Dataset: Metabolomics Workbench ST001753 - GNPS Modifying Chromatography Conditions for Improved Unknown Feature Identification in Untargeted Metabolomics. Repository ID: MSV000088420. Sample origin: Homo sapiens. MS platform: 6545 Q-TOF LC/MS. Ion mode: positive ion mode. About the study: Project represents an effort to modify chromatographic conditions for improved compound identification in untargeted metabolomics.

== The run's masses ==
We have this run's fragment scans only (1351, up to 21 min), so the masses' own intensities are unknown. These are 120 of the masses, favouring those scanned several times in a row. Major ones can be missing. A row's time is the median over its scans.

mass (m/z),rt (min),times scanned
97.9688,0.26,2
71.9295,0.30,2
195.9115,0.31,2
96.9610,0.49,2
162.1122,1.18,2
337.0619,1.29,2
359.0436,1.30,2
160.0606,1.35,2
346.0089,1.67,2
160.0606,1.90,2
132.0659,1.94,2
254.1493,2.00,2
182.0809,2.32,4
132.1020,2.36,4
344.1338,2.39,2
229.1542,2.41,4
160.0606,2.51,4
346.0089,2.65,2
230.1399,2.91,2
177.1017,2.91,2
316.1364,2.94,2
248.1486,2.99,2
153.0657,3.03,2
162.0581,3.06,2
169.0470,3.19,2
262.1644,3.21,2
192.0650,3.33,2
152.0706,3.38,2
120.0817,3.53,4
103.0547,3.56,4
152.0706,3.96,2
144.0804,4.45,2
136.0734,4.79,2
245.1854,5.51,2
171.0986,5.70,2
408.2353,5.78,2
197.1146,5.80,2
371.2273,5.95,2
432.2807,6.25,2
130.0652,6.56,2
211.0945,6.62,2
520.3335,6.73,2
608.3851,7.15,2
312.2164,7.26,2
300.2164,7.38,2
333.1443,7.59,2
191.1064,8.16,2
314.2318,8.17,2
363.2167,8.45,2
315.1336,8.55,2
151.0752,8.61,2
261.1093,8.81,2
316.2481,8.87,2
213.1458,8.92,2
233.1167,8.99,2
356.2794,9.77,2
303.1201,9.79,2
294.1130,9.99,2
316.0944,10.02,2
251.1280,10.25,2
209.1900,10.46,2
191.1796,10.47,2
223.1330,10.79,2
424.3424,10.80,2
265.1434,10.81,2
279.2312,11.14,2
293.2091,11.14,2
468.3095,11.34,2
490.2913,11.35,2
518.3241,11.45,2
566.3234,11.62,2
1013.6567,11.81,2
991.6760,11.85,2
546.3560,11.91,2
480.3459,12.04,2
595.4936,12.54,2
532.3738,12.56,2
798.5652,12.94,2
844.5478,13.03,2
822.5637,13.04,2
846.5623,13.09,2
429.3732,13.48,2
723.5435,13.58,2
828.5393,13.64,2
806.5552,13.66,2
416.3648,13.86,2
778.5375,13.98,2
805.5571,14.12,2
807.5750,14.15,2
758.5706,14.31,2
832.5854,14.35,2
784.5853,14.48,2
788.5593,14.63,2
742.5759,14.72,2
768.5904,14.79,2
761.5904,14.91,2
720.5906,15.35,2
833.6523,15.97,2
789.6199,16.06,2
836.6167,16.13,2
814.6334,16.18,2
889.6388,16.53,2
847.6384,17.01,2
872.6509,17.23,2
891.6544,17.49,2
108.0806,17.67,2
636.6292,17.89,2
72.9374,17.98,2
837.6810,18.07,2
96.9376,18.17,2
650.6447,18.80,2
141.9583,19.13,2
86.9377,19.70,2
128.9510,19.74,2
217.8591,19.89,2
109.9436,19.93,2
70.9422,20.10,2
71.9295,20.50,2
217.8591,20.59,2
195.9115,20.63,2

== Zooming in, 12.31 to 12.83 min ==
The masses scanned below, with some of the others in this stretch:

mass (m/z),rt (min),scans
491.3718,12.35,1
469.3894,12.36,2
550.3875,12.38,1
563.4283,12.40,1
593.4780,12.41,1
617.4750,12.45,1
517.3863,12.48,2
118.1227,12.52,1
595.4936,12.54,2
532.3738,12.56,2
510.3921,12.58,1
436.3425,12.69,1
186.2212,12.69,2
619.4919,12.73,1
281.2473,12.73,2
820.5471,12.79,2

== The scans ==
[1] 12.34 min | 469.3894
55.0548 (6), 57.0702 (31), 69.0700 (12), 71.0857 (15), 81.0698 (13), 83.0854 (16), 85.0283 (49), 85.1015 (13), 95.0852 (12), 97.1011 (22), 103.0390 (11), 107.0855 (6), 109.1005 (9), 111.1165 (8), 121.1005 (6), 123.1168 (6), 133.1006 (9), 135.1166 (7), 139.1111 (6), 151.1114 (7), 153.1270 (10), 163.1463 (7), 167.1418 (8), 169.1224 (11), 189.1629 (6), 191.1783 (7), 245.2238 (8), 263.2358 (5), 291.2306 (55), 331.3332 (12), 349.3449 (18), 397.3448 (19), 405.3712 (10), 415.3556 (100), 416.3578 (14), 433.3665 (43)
Losses from the precursor: 2 H2O to 433.3665, 3 H2O to 415.3556. Formula candidates: C28H53O5+ 0.70. The first would be C28H52O5 as [M+H]+. Under C28H53O5+: assigned product ions: 433.3665 C28H49O3+, 415.3556 C28H47O2+, 405.3712 C27H49O2+, 397.3448 C28H45O+, 349.3449 C24H45O+, 263.2358 C18H31O+, 191.1783 C14H23+, 189.1629 C14H21+, 169.1224 C10H17O2+, 167.1418 C11H19O+, 153.1270 C10H17O+, 151.1114 C10H15O+, 139.1111 C9H15O+, 135.1166 C10H15+, 133.1006 C10H13+, 123.1168 C9H15+, 121.1005 C9H13+, 111.1165 C8H15+, 109.1005 C8H13+, 107.0855 C8H11+, 103.0390 C4H7O3+, 97.1011 C7H13+, 95.0852 C7H11+, 85.1015 C6H13+, 85.0283 C4H5O2+, 83.0854 C6H11+, 81.0698 C6H9+, 71.0857 C5H11+, 69.0700 C5H9+, 57.0702 C4H9+, 55.0548 C4H7+.

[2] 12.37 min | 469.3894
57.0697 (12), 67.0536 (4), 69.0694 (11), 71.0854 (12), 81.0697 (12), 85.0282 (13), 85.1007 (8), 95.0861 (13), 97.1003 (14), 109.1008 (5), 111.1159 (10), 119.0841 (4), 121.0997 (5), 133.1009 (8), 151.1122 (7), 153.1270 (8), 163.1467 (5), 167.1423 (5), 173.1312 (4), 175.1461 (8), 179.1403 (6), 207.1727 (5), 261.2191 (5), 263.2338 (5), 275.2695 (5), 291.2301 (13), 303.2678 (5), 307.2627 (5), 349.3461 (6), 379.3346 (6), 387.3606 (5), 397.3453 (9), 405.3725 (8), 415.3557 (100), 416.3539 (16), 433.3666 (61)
Losses from the precursor: 2 H2O to 433.3666, 3 H2O to 415.3557. Formula candidates: C28H53O5+ 0.84. The first would be C28H52O5 as [M+H]+. Under C28H53O5+: fragments: 433.3666 C28H49O3+, 415.3557 C28H47O2+, 405.3725 C27H49O2+, 397.3453 C28H45O+, 387.3606 C27H47O+, 379.3346 C28H43+, 349.3461 C24H45O+, 307.2627 C20H35O2+, 167.1423 C11H19O+, 153.1270 C10H17O+, 151.1122 C10H15O+, 133.1009 C10H13+, 111.1159 C8H15+, 109.1008 C8H13+, 97.1003 C7H13+, 95.0861 C7H11+, 85.1007 C6H13+, 85.0282 C4H5O2+, 81.0697 C6H9+, 71.0854 C5H11+, 69.0694 C5H9+, 67.0536 C5H7+, 57.0697 C4H9+.

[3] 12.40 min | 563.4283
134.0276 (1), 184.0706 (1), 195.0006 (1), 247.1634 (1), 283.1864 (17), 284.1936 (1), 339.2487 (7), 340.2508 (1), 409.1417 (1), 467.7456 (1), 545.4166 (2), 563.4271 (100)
Ion formula probably C32H60NaO6+.
Fragment ions:
- 283.1864 C14H28NaO4+
- 339.2487 C18H36NaO4+
- 545.4166 C32H58NaO5+ loss of H2O
- 563.4271 C32H60NaO6+ (precursor)

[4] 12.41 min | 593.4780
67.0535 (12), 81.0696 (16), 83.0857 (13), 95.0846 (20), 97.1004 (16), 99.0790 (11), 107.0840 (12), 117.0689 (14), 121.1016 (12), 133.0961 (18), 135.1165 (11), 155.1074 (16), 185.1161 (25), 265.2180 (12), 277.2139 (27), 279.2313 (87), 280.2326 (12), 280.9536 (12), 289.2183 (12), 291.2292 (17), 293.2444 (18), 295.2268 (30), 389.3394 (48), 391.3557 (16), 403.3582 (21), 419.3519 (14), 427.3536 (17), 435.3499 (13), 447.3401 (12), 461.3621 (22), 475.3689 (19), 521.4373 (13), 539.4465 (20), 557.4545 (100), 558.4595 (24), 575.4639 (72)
Ion formula probably C36H65O6+.
Fragment ions:
- 67.0535 C5H7+
- 81.0696 C6H9+
- 83.0857 C6H11+
- 95.0846 C7H11+
- 97.1004 C7H13+
- 117.0689 C9H9+
- 121.1016 C9H13+
- 135.1165 C10H15+
- 155.1074 C9H15O2+
- 185.1161 C10H17O3+
- 279.2313 C18H31O2+
- 295.2268 C18H31O3+
- 389.3394 C26H45O2+
- 391.3557 C26H47O2+
- 403.3582 C27H47O2+
- 419.3519 C27H47O3+
- 461.3621 C29H49O4+
- 539.4465 C36H59O3+ loss of 3 H2O
- 557.4545 C36H61O4+ loss of 2 H2O
- 575.4639 C36H63O5+ loss of H2O

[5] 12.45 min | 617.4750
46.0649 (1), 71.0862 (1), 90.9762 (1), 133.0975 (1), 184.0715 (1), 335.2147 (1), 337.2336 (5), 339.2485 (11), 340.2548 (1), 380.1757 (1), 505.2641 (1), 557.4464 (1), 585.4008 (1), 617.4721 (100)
C36H66NaO6+; most likely C36H66O6 as [M+Na]+. No structure assigned. This ion alone may not settle the call.
Fragment ions:
- 71.0862 C5H11+
- 337.2336 C18H34NaO4+
- 339.2485 C18H36NaO4+
- 617.4721 C36H66NaO6+ (precursor)

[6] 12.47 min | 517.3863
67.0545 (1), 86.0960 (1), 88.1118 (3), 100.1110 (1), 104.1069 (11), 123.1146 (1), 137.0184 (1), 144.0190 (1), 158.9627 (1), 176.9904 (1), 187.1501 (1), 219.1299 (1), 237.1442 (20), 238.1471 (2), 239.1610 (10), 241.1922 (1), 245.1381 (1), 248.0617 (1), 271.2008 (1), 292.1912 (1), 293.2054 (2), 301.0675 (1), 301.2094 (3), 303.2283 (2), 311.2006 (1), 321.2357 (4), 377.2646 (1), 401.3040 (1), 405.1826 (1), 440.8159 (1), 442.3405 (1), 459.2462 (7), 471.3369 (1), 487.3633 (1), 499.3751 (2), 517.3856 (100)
Fragments with one fitting formula: 104.1069 C5H14NO+, 88.1118 C5H14N+, 86.0960 C5H12N+. Possible markers: 104.1069 (choline).

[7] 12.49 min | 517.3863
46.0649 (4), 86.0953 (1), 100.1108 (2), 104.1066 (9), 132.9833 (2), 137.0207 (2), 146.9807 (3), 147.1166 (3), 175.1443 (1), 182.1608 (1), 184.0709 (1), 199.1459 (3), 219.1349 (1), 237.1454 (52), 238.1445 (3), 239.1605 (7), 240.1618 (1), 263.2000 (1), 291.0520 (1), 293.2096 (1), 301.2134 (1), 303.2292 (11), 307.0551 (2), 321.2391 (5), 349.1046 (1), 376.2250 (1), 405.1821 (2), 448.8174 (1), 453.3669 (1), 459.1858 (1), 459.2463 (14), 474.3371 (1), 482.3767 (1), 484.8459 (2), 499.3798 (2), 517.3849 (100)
Fragments with one fitting formula: 147.1166 C11H15+, 104.1066 C5H14NO+, 46.0649 C2H8N+. Possible markers: 104.1066 (choline).

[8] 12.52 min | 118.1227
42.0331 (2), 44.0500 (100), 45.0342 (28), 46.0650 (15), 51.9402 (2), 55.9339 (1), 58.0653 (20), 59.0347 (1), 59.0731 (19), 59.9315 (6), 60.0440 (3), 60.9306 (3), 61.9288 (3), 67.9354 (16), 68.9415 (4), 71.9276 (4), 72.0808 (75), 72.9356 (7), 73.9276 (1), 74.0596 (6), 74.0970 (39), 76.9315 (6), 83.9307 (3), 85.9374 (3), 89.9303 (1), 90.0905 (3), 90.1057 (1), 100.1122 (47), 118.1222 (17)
[M+H]+ of N,N-Diethylethanolamine (C6H15NO); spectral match. CCN(CC)CCO. Compound class: Organic nitrogen compounds / Organonitrogen compounds.
Fragment ions:
- 44.0500 C2H6N+ loss of C4H10O
- 45.0342 C2H5O+ loss of C4H11N
- 46.0650 C2H8N+ loss of C4H8O
- 58.0653 C3H8N+ loss of C3H8O
- 72.0808 C4H10N+ loss of C2H6O
- 74.0970 C4H12N+ loss of C2H4O
- 100.1122 C6H14N+ loss of H2O
- 118.1222 C6H16NO+ (precursor)

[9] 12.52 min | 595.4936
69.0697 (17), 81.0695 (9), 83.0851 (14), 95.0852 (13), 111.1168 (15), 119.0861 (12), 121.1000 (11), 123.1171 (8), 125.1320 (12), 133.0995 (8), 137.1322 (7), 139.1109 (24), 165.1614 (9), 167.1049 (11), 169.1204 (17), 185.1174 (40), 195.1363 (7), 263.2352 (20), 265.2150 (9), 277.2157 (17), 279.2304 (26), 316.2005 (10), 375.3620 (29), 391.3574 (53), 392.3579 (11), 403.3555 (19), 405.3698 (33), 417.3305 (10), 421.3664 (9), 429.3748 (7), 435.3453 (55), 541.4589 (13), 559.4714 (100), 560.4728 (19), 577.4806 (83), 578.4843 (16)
Ion formula C36H67O6+; adduct and structure open.
Fragment ions:
- 69.0697 C5H9+
- 81.0695 C6H9+
- 83.0851 C6H11+
- 95.0852 C7H11+
- 111.1168 C8H15+
- 119.0861 C9H11+
- 121.1000 C9H13+
- 123.1171 C9H15+
- 125.1320 C9H17+
- 137.1322 C10H17+
- 139.1109 C9H15O+
- 185.1174 C10H17O3+
- 263.2352 C18H31O+
- 265.2150 C17H29O2+
- 277.2157 C18H29O2+
- 279.2304 C18H31O2+
- 375.3620 C26H47O+
- 391.3574 C26H47O2+
- 403.3555 C27H47O2+
- 421.3664 C27H49O3+
- 435.3453 C27H47O4+
- 541.4589 C36H61O3+ loss of 3 H2O
- 559.4714 C36H63O4+ loss of 2 H2O
- 577.4806 C36H65O5+ loss of H2O

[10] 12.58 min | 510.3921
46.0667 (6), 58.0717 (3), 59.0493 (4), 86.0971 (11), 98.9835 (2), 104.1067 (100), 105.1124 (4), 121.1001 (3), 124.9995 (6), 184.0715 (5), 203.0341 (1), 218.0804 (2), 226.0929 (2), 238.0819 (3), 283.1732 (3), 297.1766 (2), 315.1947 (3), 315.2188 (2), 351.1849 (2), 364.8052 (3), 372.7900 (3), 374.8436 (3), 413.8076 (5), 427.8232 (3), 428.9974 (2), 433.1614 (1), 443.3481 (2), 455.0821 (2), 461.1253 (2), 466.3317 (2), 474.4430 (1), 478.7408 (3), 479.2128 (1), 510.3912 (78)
Probably LPC O-18:0, C26H56NO6P, as [M+H]+. This ion alone may not settle the call.
Fragment ions:
- 86.0971 C5H12N+
- 104.1067 C5H14NO+
- 124.9995 C2H6O4P+
- 510.3912 C26H57NO6P+ (precursor)

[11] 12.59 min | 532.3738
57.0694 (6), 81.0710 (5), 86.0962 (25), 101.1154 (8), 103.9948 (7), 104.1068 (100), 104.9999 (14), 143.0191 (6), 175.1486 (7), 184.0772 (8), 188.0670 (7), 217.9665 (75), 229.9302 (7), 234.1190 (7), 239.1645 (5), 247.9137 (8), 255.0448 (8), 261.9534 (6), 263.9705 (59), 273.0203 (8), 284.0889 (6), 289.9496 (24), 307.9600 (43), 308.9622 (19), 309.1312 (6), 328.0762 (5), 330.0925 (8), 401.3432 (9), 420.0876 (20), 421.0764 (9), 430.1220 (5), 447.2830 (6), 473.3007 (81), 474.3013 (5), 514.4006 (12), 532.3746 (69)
Comes out with scan 10, and the two masses fit one molecule, C26H56NO6P, as [M+H]+ there and [M+Na]+ here. A weak lead: LPC O-18:0, C26H56NO6P, [M+Na]+.

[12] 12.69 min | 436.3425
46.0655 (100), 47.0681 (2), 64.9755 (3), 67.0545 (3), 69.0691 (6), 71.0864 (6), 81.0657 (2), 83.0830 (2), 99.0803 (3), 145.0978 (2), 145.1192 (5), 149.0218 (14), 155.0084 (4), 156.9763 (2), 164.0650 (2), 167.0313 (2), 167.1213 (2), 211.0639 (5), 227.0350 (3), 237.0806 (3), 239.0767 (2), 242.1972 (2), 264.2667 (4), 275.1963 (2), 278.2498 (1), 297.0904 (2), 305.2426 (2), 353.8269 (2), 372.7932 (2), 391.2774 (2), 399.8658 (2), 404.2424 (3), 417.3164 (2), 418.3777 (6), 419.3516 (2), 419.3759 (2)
Ion formula probably C26H46NO4+. Likely class: Benzene and substituted derivatives.
Fragment ions:
- 69.0691 C5H9+
- 71.0864 C5H11+

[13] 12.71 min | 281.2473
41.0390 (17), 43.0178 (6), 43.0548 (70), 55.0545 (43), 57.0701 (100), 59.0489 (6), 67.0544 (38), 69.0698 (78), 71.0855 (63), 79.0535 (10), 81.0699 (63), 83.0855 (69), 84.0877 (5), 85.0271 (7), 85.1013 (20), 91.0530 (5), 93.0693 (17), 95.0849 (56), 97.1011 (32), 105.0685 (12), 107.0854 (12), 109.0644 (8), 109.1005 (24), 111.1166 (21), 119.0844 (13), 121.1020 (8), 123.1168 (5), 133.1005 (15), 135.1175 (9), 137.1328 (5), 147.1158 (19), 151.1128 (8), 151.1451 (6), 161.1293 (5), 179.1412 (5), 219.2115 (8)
Ion formula C18H33O2+; adduct and structure open.
Fragment ions:
- 41.0390 C3H5+
- 43.0178 C2H3O+
- 43.0548 C3H7+
- 55.0545 C4H7+
- 57.0701 C4H9+
- 59.0489 C3H7O+
- 67.0544 C5H7+
- 69.0698 C5H9+
- 71.0855 C5H11+
- 79.0535 C6H7+
- 81.0699 C6H9+
- 83.0855 C6H11+
- 85.1013 C6H13+
- 93.0693 C7H9+
- 95.0849 C7H11+
- 97.1011 C7H13+
- 107.0854 C8H11+
- 109.0644 C7H9O+
- 109.1005 C8H13+
- 111.1166 C8H15+
- 119.0844 C9H11+
- 123.1168 C9H15+
- 133.1005 C10H13+
- 135.1175 C10H15+
- 137.1328 C10H17+
- 147.1158 C11H15+

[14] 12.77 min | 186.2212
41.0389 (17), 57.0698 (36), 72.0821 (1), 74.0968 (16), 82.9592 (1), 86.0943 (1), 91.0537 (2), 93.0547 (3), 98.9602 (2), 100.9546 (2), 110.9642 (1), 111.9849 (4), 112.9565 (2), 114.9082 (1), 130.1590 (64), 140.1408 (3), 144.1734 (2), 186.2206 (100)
Ion formula C12H28N+; adduct and structure open. Likely class: Organonitrogen compounds.
Fragment ions:
- 41.0389 C3H5+
- 57.0698 C4H9+
- 74.0968 C4H12N+
- 130.1590 C8H20N+ loss of C4H8
- 186.2206 C12H28N+ (precursor)

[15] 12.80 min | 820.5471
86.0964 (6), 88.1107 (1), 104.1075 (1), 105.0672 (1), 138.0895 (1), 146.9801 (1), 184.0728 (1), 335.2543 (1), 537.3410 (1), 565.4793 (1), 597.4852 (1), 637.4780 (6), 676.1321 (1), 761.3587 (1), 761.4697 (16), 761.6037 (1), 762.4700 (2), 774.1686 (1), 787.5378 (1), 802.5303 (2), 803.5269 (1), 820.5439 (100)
C44H80NNaO9P+; most likely C44H80NO9P as [M+Na]+. No structure assigned. Likely class: Glycerophospholipids.
Fragment ions:
- 86.0964 C5H12N+
- 104.1075 C5H14NO+
- 138.0895 C6H13NNaO+
- 335.2543 C19H36NaO3+
- 761.4697 C41H71NaO9P+ loss of C3H9N
- 762.4700 C40H70NNaO9P+ loss of C4H10
- 820.5439 C44H80NNaO9P+ (precursor)

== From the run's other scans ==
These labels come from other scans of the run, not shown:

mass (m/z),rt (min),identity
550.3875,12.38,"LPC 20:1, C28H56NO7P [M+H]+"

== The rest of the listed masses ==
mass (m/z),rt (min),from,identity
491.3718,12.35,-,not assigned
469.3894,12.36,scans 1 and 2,not assigned
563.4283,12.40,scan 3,tentatively C32H60NaO6+
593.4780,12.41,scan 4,tentatively C36H65O6+
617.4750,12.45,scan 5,probably C36H66O6 [M+Na]+
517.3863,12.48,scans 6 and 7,not assigned
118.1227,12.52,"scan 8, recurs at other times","putatively N,N-Diethylethanolamine, C6H15NO [M+H]+, usually a lab contaminant (perhaps background, or a peak's tail)"
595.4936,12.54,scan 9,C36H67O6+
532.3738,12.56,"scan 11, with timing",probably [M+Na]+ of the molecule that gives 510.3921 (likely LPC O-18:0)
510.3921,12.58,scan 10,"likely LPC O-18:0, C26H56NO6P [M+H]+"
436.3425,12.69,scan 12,tentatively C26H46NO4+
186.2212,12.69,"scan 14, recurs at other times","C12H28N+ (perhaps background, or a peak's tail)"
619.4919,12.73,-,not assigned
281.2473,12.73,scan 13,C18H33O2+
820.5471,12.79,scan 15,probably C44H80NO9P [M+Na]+

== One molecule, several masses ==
- At 12.58 min, 2 masses probably come from one molecule, likely LPC O-18:0 (C26H56NO6P): 510.3921 [M+H]+ and 532.3738 [M+Na]+.